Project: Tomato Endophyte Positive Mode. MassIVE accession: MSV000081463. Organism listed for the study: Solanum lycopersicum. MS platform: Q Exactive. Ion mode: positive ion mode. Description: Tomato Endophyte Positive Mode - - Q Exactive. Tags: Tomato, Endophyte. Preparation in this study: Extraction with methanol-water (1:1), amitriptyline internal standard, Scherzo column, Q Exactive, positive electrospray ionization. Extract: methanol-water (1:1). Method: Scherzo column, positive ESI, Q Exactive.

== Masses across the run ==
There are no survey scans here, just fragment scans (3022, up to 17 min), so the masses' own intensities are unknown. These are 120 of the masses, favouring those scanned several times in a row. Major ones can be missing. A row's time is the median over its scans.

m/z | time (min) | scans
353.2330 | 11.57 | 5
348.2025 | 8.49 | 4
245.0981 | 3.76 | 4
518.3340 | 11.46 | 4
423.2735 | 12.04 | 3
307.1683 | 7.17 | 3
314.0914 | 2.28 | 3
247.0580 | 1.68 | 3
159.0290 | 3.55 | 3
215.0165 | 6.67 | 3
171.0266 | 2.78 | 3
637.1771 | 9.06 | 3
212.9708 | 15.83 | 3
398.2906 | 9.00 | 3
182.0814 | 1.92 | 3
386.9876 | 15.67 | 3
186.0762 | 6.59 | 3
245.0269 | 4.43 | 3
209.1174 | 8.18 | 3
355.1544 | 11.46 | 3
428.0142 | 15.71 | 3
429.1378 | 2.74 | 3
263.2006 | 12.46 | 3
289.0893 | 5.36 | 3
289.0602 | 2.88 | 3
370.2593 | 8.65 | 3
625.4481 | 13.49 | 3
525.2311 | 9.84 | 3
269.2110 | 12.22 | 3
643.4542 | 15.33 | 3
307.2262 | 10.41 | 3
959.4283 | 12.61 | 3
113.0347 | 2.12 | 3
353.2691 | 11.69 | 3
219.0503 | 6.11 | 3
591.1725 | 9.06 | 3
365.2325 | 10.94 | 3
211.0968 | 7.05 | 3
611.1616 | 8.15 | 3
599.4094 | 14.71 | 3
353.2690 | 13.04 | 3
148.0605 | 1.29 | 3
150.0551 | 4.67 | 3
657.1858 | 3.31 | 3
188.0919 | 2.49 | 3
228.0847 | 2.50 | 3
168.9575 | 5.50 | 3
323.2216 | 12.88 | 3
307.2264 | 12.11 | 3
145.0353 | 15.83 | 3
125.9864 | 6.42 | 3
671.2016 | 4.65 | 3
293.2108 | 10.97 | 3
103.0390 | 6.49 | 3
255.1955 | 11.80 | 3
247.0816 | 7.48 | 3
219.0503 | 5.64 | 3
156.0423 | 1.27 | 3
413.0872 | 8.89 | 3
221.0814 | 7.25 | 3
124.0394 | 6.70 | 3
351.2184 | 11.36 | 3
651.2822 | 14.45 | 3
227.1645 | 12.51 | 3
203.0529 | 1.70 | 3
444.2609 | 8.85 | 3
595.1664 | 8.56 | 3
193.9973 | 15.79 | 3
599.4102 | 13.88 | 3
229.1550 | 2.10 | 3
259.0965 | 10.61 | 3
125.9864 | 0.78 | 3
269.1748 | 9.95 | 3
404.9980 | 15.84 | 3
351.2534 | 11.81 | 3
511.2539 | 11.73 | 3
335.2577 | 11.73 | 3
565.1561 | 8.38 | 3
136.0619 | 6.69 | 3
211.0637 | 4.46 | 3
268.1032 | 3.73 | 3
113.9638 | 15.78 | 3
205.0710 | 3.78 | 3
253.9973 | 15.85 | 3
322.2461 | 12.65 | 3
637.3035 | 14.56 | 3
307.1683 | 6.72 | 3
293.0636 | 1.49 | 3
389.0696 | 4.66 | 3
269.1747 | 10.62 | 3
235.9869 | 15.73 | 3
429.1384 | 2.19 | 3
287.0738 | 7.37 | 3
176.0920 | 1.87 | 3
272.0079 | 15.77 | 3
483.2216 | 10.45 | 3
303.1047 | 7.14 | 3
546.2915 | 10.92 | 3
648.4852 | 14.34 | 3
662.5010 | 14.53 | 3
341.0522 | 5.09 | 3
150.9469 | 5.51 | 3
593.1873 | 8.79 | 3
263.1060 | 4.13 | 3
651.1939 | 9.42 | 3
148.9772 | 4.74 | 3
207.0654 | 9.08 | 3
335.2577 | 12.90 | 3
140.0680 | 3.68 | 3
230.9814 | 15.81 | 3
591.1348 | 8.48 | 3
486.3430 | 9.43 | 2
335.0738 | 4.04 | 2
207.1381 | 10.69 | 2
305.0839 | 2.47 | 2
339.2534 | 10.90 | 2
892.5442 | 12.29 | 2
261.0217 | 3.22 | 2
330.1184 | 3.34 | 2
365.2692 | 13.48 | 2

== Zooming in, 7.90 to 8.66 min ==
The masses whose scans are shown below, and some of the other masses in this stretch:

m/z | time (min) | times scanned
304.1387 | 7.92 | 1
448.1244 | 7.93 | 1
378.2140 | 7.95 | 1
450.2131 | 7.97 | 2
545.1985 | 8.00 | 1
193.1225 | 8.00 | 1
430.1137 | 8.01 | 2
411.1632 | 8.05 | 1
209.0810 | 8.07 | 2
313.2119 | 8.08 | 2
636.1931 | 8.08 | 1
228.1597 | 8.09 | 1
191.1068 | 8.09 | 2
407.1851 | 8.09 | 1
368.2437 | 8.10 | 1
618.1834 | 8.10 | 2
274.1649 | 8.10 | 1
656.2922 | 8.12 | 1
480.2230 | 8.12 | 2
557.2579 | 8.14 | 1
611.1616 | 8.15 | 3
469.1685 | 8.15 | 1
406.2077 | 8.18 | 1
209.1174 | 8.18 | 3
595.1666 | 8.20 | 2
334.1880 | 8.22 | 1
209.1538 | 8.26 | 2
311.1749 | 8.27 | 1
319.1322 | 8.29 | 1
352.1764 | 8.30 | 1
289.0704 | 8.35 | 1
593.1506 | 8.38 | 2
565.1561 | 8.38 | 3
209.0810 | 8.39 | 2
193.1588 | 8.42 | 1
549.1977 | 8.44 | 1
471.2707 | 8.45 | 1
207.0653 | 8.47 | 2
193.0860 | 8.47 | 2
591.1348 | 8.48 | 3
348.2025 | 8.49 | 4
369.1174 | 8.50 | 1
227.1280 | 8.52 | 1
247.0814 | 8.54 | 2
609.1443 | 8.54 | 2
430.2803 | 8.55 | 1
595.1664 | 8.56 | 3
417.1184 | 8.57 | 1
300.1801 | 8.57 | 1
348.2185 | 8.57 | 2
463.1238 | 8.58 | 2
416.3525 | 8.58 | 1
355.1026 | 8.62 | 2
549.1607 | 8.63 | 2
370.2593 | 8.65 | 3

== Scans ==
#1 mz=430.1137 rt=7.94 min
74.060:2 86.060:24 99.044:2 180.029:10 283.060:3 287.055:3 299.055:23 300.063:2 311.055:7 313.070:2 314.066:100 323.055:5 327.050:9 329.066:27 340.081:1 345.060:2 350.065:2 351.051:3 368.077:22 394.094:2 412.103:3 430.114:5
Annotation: Best ion formula, uncertain: C21H20NO9+.
Peaks: 86.060: C4H8NO+; 180.029: C8H6NO4+; 299.055: C16H11O6+; 311.055: C17H11O6+; 314.066: C16H12NO6+; 323.055: C18H11O6+; 327.050: C17H11O7+; 329.066: C17H13O7+; 368.077: C19H14NO7+ (C2H6O2 lost); 430.114: C21H20NO9+ (precursor)

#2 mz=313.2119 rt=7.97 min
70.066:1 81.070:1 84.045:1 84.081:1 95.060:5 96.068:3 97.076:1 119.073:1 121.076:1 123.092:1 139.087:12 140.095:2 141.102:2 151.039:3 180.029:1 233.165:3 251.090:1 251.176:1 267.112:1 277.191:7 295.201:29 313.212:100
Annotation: Best ion formula, uncertain: C16H29N2O4+. Another ion of the same compound would help confirm this.
Peaks: 95.060: C5H7N2+; 139.087: C7H11N2O+; 141.102: C7H13N2O+; 151.039: C8H7O3+; 233.165: C14H21N2O+; 251.176: C14H23N2O2+ (C2H6O2 lost); 277.191: C16H25N2O2+ (2 H2O lost); 295.201: C16H27N2O3+ (H2O lost); 313.212: C16H29N2O4+ (precursor)

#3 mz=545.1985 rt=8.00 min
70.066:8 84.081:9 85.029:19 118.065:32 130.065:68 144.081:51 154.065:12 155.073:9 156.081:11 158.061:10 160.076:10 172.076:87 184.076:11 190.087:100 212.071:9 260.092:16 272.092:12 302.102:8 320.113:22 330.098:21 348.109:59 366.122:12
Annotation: Best ion formula, uncertain: C26H34NaO11+. Another ion of the same compound would help confirm this. Much of the strong signal is not assigned to this ion.

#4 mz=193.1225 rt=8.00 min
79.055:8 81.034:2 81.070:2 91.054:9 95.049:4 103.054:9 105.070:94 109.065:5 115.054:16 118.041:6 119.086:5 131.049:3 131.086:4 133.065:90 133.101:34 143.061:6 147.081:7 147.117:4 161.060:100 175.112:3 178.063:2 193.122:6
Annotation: Ion formula C12H17O2+; adduct and structure open.
Peaks: 79.055: C6H7+; 91.054: C7H7+; 103.054: C8H7+ (C4H10O2 lost); 105.070: C8H9+ (C4H8O2 lost); 109.065: C7H9O+ (C5H8O lost); 115.054: C9H7+; 119.086: C9H11+ (C3H6O2 lost); 133.065: C9H9O+ (C3H8O lost); 133.101: C10H13+ (C2H4O2 lost); 147.081: C10H11O+ (C2H6O lost); 193.122: C12H17O2+ (precursor)

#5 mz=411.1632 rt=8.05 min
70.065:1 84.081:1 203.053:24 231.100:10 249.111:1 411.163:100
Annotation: Likely formula C18H28O9 ([M+Na]+, ion C18H28NaO9+).
Peaks: 203.053: C6H12NaO6+; 231.100: C12H16NaO3+; 249.111: C12H18NaO4+; 411.163: C18H28NaO9+ (precursor)
Ranked candidates for C18H28O9 [M+Na]+: beta-Glucopyranosyl-11-hydroxyjasmonic acid, CC(C=CCC1C(=O)CCC1CC(=O)O)OC1OC(CO)C(O)C(O)C1O (0.10); CC=CC(CC1C(=O)CCC1CC(=O)O)OC1OC(CO)C(O)C(O)C1O (0.08); none of these (0.82)

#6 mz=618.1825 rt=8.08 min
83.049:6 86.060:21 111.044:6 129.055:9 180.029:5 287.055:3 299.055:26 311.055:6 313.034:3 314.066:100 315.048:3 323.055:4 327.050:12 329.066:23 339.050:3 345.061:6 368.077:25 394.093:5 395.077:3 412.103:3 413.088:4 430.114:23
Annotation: Ion formula C29H32NO14+; adduct and structure open. Another ion of the same compound would help confirm this.
Peaks: 83.049: C5H7O+; 86.060: C4H8NO+; 111.044: C6H7O2+; 129.055: C6H9O3+; 180.029: C8H6NO4+; 299.055: C16H11O6+; 311.055: C17H11O6+; 314.066: C16H12NO6+; 323.055: C18H11O6+; 327.050: C17H11O7+; 329.066: C17H13O7+; 345.061: C17H13O8+; 368.077: C19H14NO7+; 394.093: C21H16NO7+; 413.088: C21H17O9+; 430.114: C21H20NO9+

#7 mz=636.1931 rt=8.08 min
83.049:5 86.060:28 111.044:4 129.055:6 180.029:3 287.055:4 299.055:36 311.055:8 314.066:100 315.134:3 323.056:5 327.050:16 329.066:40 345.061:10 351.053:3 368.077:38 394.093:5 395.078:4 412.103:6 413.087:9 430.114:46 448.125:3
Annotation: Likely formula C29H33NO15 ([M+H]+, ion C29H34NO15+).
Peaks: 83.049: C5H7O+; 86.060: C4H8NO+; 129.055: C6H9O3+; 287.055: C15H11O6+; 299.055: C16H11O6+; 311.055: C17H11O6+; 314.066: C16H12NO6+; 323.056: C18H11O6+; 327.050: C17H11O7+; 329.066: C17H13O7+; 345.061: C17H13O8+; 368.077: C19H14NO7+; 394.093: C21H16NO7+; 412.103: C21H18NO8+; 413.087: C21H17O9+; 430.114: C21H20NO9+

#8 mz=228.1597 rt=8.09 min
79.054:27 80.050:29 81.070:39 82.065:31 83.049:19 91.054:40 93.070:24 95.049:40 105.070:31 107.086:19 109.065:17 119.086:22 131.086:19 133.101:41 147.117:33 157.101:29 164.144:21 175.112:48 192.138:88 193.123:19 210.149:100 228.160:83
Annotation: Ion formula C12H22NO3+; adduct and structure open.
Peaks: 79.054: C6H7+; 80.050: C5H6N+; 81.070: C6H9+; 82.065: C5H8N+; 83.049: C5H7O+; 91.054: C7H7+; 93.070: C7H9+; 95.049: C6H7O+; 105.070: C8H9+; 107.086: C8H11+; 109.065: C7H9O+; 119.086: C9H11+; 131.086: C10H11+; 133.101: C10H13+; 147.117: C11H15+; 157.101: C12H13+; 164.144: C11H18N+ (CH2O2 + H2O lost); 175.112: C12H15O+ (2 H2O + NH3 lost); 192.138: C12H18NO+ (2 H2O lost); 193.123: C12H17O2+ (H2O + NH3 lost); 210.149: C12H20NO2+ (H2O lost); 228.160: C12H22NO3+ (precursor)

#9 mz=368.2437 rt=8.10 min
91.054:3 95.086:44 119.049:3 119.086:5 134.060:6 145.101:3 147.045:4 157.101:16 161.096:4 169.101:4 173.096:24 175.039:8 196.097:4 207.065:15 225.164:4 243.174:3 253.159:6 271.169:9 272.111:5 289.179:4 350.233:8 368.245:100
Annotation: Best ion formula, uncertain: C20H34NO5+.
Peaks: 91.054: C7H7+; 95.086: C7H11+; 119.049: C8H7O+; 119.086: C9H11+; 134.060: C8H8NO+; 145.101: C11H13+; 147.045: C9H7O2+; 157.101: C12H13+; 161.096: C11H13O+; 169.101: C13H13+; 173.096: C12H13O+; 175.039: C10H7O3+; 196.097: C10H14NO3+; 225.164: C17H21+; 243.174: C17H23O+; 253.159: C18H21O+; 271.169: C18H23O2+; 289.179: C18H25O3+; 350.233: C20H32NO4+ (H2O lost); 368.245: C20H34NO5+ (precursor)

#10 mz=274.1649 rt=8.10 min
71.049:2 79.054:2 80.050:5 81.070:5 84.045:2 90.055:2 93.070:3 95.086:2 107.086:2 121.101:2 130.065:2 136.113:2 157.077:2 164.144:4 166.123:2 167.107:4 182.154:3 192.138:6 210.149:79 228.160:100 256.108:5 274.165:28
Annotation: Likely formula C13H23NO5 ([M+H]+, ion C13H24NO5+).
Peaks: 80.050: C5H6N+; 81.070: C6H9+; 192.138: C12H18NO+; 210.149: C12H20NO2+ (CH2O2 + H2O lost); 228.160: C12H22NO3+ (CH2O2 lost); 274.165: C13H24NO5+ (precursor)

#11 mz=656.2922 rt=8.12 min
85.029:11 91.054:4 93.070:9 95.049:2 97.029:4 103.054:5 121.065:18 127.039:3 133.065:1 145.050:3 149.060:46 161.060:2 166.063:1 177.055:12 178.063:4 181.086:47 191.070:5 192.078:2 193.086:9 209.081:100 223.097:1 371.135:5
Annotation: Likely formula C31H42O14 ([M+NH4]+, ion C31H46NO14+).
Peaks: 85.029: C4H5O2+; 93.070: C7H9+; 97.029: C5H5O2+; 103.054: C8H7+; 121.065: C8H9O+; 149.060: C9H9O2+; 177.055: C10H9O3+; 181.086: C10H13O3+; 191.070: C11H11O3+; 193.086: C11H13O3+; 209.081: C11H13O4+; 371.135: C17H23O9+

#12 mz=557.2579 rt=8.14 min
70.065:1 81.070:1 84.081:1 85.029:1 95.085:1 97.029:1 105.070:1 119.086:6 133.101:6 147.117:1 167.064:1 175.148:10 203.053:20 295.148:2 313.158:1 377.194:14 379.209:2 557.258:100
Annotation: Likely formula C25H42O12 ([M+Na]+, ion C25H42NaO12+). Class: Prenol lipids.
Peaks: 85.029: C4H5O2+; 105.070: C8H9+; 119.086: C9H11+; 133.101: C10H13+; 147.117: C11H15+; 175.148: C13H19+; 203.053: C6H12NaO6+; 295.148: C23H19+; 377.194: C19H30NaO6+; 379.209: C19H32NaO6+; 557.258: C25H42NaO12+ (precursor)
Ranked candidates for C25H42O12 [M+Na]+: CC1=C(C=CC(C)OC2OC(CO)C(O)C(O)C2O)C(C)(C)CC(OC2OC(CO)C(O)C(O)C2O)C1 (0.47); none of these (0.53)

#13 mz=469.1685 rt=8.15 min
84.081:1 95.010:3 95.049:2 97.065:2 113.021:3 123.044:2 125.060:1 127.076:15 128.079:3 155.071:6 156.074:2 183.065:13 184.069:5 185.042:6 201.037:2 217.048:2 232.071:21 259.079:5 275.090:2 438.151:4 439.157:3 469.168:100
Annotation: Likely formula C20H30O11 ([M+Na]+, ion C20H30NaO11+).
Peaks: 95.010: C3H4NaO2+; 95.049: C6H7O+; 97.065: C6H9O+; 113.021: C3H6NaO3+; 123.044: C7H7O2+; 125.060: C7H9O2+; 127.076: C7H11O2+; 155.071: C8H11O3+; 183.065: C9H11O4+; 185.042: C6H10NaO5+; 201.037: C6H10NaO6+; 217.048: C10H10NaO4+; 232.071: C11H13NaO4+•; 259.079: C9H16NaO7+; 275.090: C13H16NaO5+; 438.151: C19H27NaO10+•; 439.157: C19H28NaO10+ (CH2O lost); 469.168: C20H30NaO11+ (precursor)
Ranked candidates for C20H30O11 [M+Na]+: COc1cc(C=CCO)cc(OC)c1OC(CO)COC1OC(CO)C(O)C(O)C1O (0.49); none of these (0.51)

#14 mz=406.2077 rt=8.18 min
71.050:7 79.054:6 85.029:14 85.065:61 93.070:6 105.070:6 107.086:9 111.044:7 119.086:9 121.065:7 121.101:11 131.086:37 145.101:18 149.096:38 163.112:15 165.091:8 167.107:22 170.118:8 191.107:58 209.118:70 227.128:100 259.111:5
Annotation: Ion formula C18H32NO9+; adduct and structure open.
Peaks: 71.050: C4H7O+; 79.054: C6H7+; 85.029: C4H5O2+; 85.065: C5H9O+; 93.070: C7H9+; 105.070: C8H9+; 107.086: C8H11+; 111.044: C6H7O2+; 119.086: C9H11+; 121.065: C8H9O+; 121.101: C9H13+; 131.086: C10H11+; 145.101: C11H13+; 149.096: C10H13O+; 163.112: C11H15O+; 165.091: C10H13O2+; 167.107: C10H15O2+; 170.118: C9H16NO2+; 191.107: C12H15O2+; 209.118: C12H17O3+; 227.128: C12H19O4+

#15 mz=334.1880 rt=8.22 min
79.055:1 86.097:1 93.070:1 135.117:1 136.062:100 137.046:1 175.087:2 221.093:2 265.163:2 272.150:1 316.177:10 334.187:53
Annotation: Likely formula C16H23N5O3 ([M+H]+, ion C16H24N5O3+).
Peaks: 136.062: C5H6N5+; 316.177: C16H22N5O2+ (H2O lost); 334.187: C16H24N5O3+ (precursor)
Ranked candidates for C16H23N5O3 [M+H]+: O=C(O)CCCCCCCCCC(=O)Nc1ncnc2nc[nH]c12 (in silico) (0.22); none of these (0.78)

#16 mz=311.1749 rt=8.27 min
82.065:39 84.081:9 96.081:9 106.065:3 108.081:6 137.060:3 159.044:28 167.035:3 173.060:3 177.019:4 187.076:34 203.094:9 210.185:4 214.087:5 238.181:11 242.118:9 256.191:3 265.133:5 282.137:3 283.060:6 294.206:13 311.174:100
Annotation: Formula candidates: C19H23N2O2+, score 0.89. The first would be C19H22N2O2 as [M+H]+. Under C19H23N2O2+: fragment formulas: 265.133 C17H17N2O+, 242.118 C15H16NO2+, 214.087 C13H12NO2+, 187.076 C12H11O2+, 173.060 C11H9O2+, 159.044 C10H7O2+, 137.060 C8H9O2+, 108.081 C7H10N+, 106.065 C7H8N+, 96.081 C6H10N+, 84.081 C5H10N+, 82.065 C5H8N+. Mass differences fit C2H6O to 265.133.

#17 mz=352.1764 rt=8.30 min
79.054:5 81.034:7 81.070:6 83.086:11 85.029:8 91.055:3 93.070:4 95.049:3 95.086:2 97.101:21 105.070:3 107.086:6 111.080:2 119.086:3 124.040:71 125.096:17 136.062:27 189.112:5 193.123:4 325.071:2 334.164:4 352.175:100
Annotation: Formula candidates: C19H22N5O2+, score 0.14. Fragments with one fitting formula: 136.062 C5H6N5+, 125.096 C8H13O+, 124.040 C6H6NO2+, 107.086 C8H11+, 97.101 C7H13+, 93.070 C7H9+, 85.029 C4H5O2+, 83.086 C6H11+, 81.070 C6H9+, 81.034 C5H5O+, 79.054 C6H7+. Often a marker: 136.062 (protonated adenine); isomers are possible.

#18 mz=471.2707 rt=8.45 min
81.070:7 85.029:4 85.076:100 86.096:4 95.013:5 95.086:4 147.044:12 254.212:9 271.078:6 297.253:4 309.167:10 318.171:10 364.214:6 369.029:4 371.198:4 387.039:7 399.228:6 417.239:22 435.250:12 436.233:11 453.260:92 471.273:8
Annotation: Best ion formula, uncertain: C23H39N2O8+.
Peaks: 81.070: C6H9+; 85.029: C4H5O2+; 85.076: C4H9N2+; 95.013: C5H3O2+; 147.044: C9H7O2+; 254.212: C15H28NO2+; 297.253: C17H33N2O2+; 309.167: C12H25N2O7+; 364.214: C20H30NO5+; 399.228: C23H31N2O4+; 417.239: C23H33N2O5+ (3 H2O lost); 435.250: C23H35N2O6+ (2 H2O lost); 436.233: C23H34NO7+ (H2O + NH3 lost); 453.260: C23H37N2O7+ (H2O lost); 471.273: C23H39N2O8+ (precursor)

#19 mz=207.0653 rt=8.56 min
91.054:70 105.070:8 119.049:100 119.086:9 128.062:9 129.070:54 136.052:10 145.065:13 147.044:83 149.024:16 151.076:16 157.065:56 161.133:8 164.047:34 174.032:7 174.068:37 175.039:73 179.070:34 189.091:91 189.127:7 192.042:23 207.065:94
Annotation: Ion formula C11H11O4+; adduct and structure open.
Peaks: 91.054: C7H7+; 105.070: C8H9+; 119.049: C8H7O+ (C3H4O3 lost); 119.086: C9H11+ (C2O4 lost); 129.070: C10H9+ (CH2O4 lost); 145.065: C10H9O+ (CH2O3 lost); 147.044: C9H7O2+ (C2H4O2 lost); 149.024: C8H5O3+ (C3H6O lost); 151.076: C9H11O2+ (C2O2 lost); 164.047: C9H8O3+•; 175.039: C10H7O3+ (CH4O lost); 179.070: C10H11O3+ (CO lost); 192.042: C10H8O4+•; 207.065: C11H11O4+ (precursor)
Ranked candidates for C11H12O5 [M+H-H2O]+: 3-(4-hydroxy-2,5-dimethoxyphenyl)prop-2-enoic acid, COc1cc(C=CC(=O)O)c(OC)cc1O (0.16); Sinapic acid, COc1cc(C=CC(=O)O)cc(OC)c1O (0.10); 3-(3-hydroxy-4,5-dimethoxyphenyl)prop-2-enoic acid, COc1cc(C=CC(=O)O)cc(O)c1OC (0.03); 3-(3-hydroxy-2,4-dimethoxyphenyl)prop-2-enoic acid, COc1ccc(C=CC(=O)O)c(OC)c1O (0.03); none of these (0.68)

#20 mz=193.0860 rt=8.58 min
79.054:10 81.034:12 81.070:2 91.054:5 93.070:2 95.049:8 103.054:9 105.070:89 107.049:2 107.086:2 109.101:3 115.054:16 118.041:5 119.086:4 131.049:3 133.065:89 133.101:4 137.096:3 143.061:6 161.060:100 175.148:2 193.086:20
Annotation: Ion formula C11H13O3+; adduct and structure open.
Peaks: 79.054: C6H7+; 81.034: C5H5O+; 91.054: C7H7+; 95.049: C6H7O+ (C5H6O2 lost); 103.054: C8H7+ (C3H6O3 lost); 105.070: C8H9+ (C3H4O3 lost); 115.054: C9H7+ (C2H6O3 lost); 133.065: C9H9O+ (C2H4O2 lost); 161.060: C10H9O2+ (CH4O lost); 193.086: C11H13O3+ (precursor)

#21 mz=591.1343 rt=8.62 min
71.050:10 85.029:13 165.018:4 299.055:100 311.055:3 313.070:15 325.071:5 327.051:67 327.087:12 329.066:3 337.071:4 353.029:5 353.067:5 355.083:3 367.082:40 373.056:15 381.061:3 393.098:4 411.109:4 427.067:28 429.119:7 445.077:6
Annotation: Likely formula C27H26O15 ([M+H]+, ion C27H27O15+).
Peaks: 71.050: C4H7O+; 85.029: C4H5O2+; 299.055: C16H11O6+; 313.070: C17H13O6+; 325.071: C18H13O6+; 327.051: C17H11O7+; 327.087: C18H15O6+; 353.067: C19H13O7+; 367.082: C20H15O7+; 373.056: C18H13O9+; 393.098: C22H17O7+; 411.109: C22H19O8+; 427.067: C21H15O10+; 429.119: C22H21O9+; 445.077: C21H17O11+

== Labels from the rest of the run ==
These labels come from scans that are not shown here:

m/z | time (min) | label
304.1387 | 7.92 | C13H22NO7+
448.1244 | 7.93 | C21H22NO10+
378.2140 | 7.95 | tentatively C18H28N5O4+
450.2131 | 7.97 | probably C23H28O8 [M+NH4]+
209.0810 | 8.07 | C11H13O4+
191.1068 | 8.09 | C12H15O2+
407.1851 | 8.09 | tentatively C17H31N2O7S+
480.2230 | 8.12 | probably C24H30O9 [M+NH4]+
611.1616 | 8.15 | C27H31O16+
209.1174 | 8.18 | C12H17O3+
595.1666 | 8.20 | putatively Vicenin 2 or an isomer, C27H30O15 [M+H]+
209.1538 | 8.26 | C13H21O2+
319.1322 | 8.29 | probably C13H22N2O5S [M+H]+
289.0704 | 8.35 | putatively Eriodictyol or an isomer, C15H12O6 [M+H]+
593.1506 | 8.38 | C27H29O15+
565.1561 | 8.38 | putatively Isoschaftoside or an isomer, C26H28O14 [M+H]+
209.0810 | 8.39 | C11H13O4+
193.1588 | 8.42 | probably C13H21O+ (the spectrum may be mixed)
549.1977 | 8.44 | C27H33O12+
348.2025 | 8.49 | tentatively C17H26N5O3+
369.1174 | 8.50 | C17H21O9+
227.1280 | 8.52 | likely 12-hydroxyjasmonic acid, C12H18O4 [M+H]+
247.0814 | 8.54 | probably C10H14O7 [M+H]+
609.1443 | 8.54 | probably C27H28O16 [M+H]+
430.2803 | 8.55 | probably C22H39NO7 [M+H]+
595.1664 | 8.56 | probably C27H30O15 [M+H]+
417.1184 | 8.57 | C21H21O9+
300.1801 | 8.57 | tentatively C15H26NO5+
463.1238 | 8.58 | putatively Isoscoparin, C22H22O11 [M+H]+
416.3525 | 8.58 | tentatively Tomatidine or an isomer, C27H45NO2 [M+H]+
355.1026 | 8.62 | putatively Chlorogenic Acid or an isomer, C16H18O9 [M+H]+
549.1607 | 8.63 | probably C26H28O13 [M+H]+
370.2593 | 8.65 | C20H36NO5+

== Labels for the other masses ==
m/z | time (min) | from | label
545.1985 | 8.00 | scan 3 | tentatively C26H34NaO11+ (the spectrum may be mixed)
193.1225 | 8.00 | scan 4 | C12H17O2+
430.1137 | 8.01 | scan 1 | tentatively C21H20NO9+
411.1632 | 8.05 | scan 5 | probably C18H28O9 [M+Na]+
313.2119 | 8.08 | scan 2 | tentatively C16H29N2O4+
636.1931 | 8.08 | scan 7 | probably C29H33NO15 [M+H]+
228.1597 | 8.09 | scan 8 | C12H22NO3+
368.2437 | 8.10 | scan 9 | tentatively C20H34NO5+
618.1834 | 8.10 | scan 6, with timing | probably [M+H-H2O]+ of the molecule that gives 636.1931 (C29H33NO15)
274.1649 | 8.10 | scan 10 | probably C13H23NO5 [M+H]+
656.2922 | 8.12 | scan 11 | probably C31H42O14 [M+NH4]+
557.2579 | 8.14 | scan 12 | probably C25H42O12 [M+Na]+
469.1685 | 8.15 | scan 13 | probably C20H30O11 [M+Na]+
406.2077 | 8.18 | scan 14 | C18H32NO9+
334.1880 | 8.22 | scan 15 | probably C16H23N5O3 [M+H]+
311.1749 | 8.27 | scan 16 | unlabelled
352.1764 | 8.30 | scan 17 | unlabelled
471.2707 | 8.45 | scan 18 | tentatively C23H39N2O8+
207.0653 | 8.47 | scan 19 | C11H11O4+
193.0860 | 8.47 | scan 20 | C11H13O3+
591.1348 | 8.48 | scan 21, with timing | probably [M+H-H2O]+ of the molecule that gives 609.1443 (C27H28O16)
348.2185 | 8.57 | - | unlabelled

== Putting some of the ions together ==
- At 8.08 min, 2 masses probably come from one molecule, C29H33NO15: 636.1931 [M+H]+ and 618.1834 [M+H-H2O]+.
- At 8.54 min, 2 masses probably come from one molecule, C27H28O16: 609.1443 [M+H]+ and 591.1348 [M+H-H2O]+.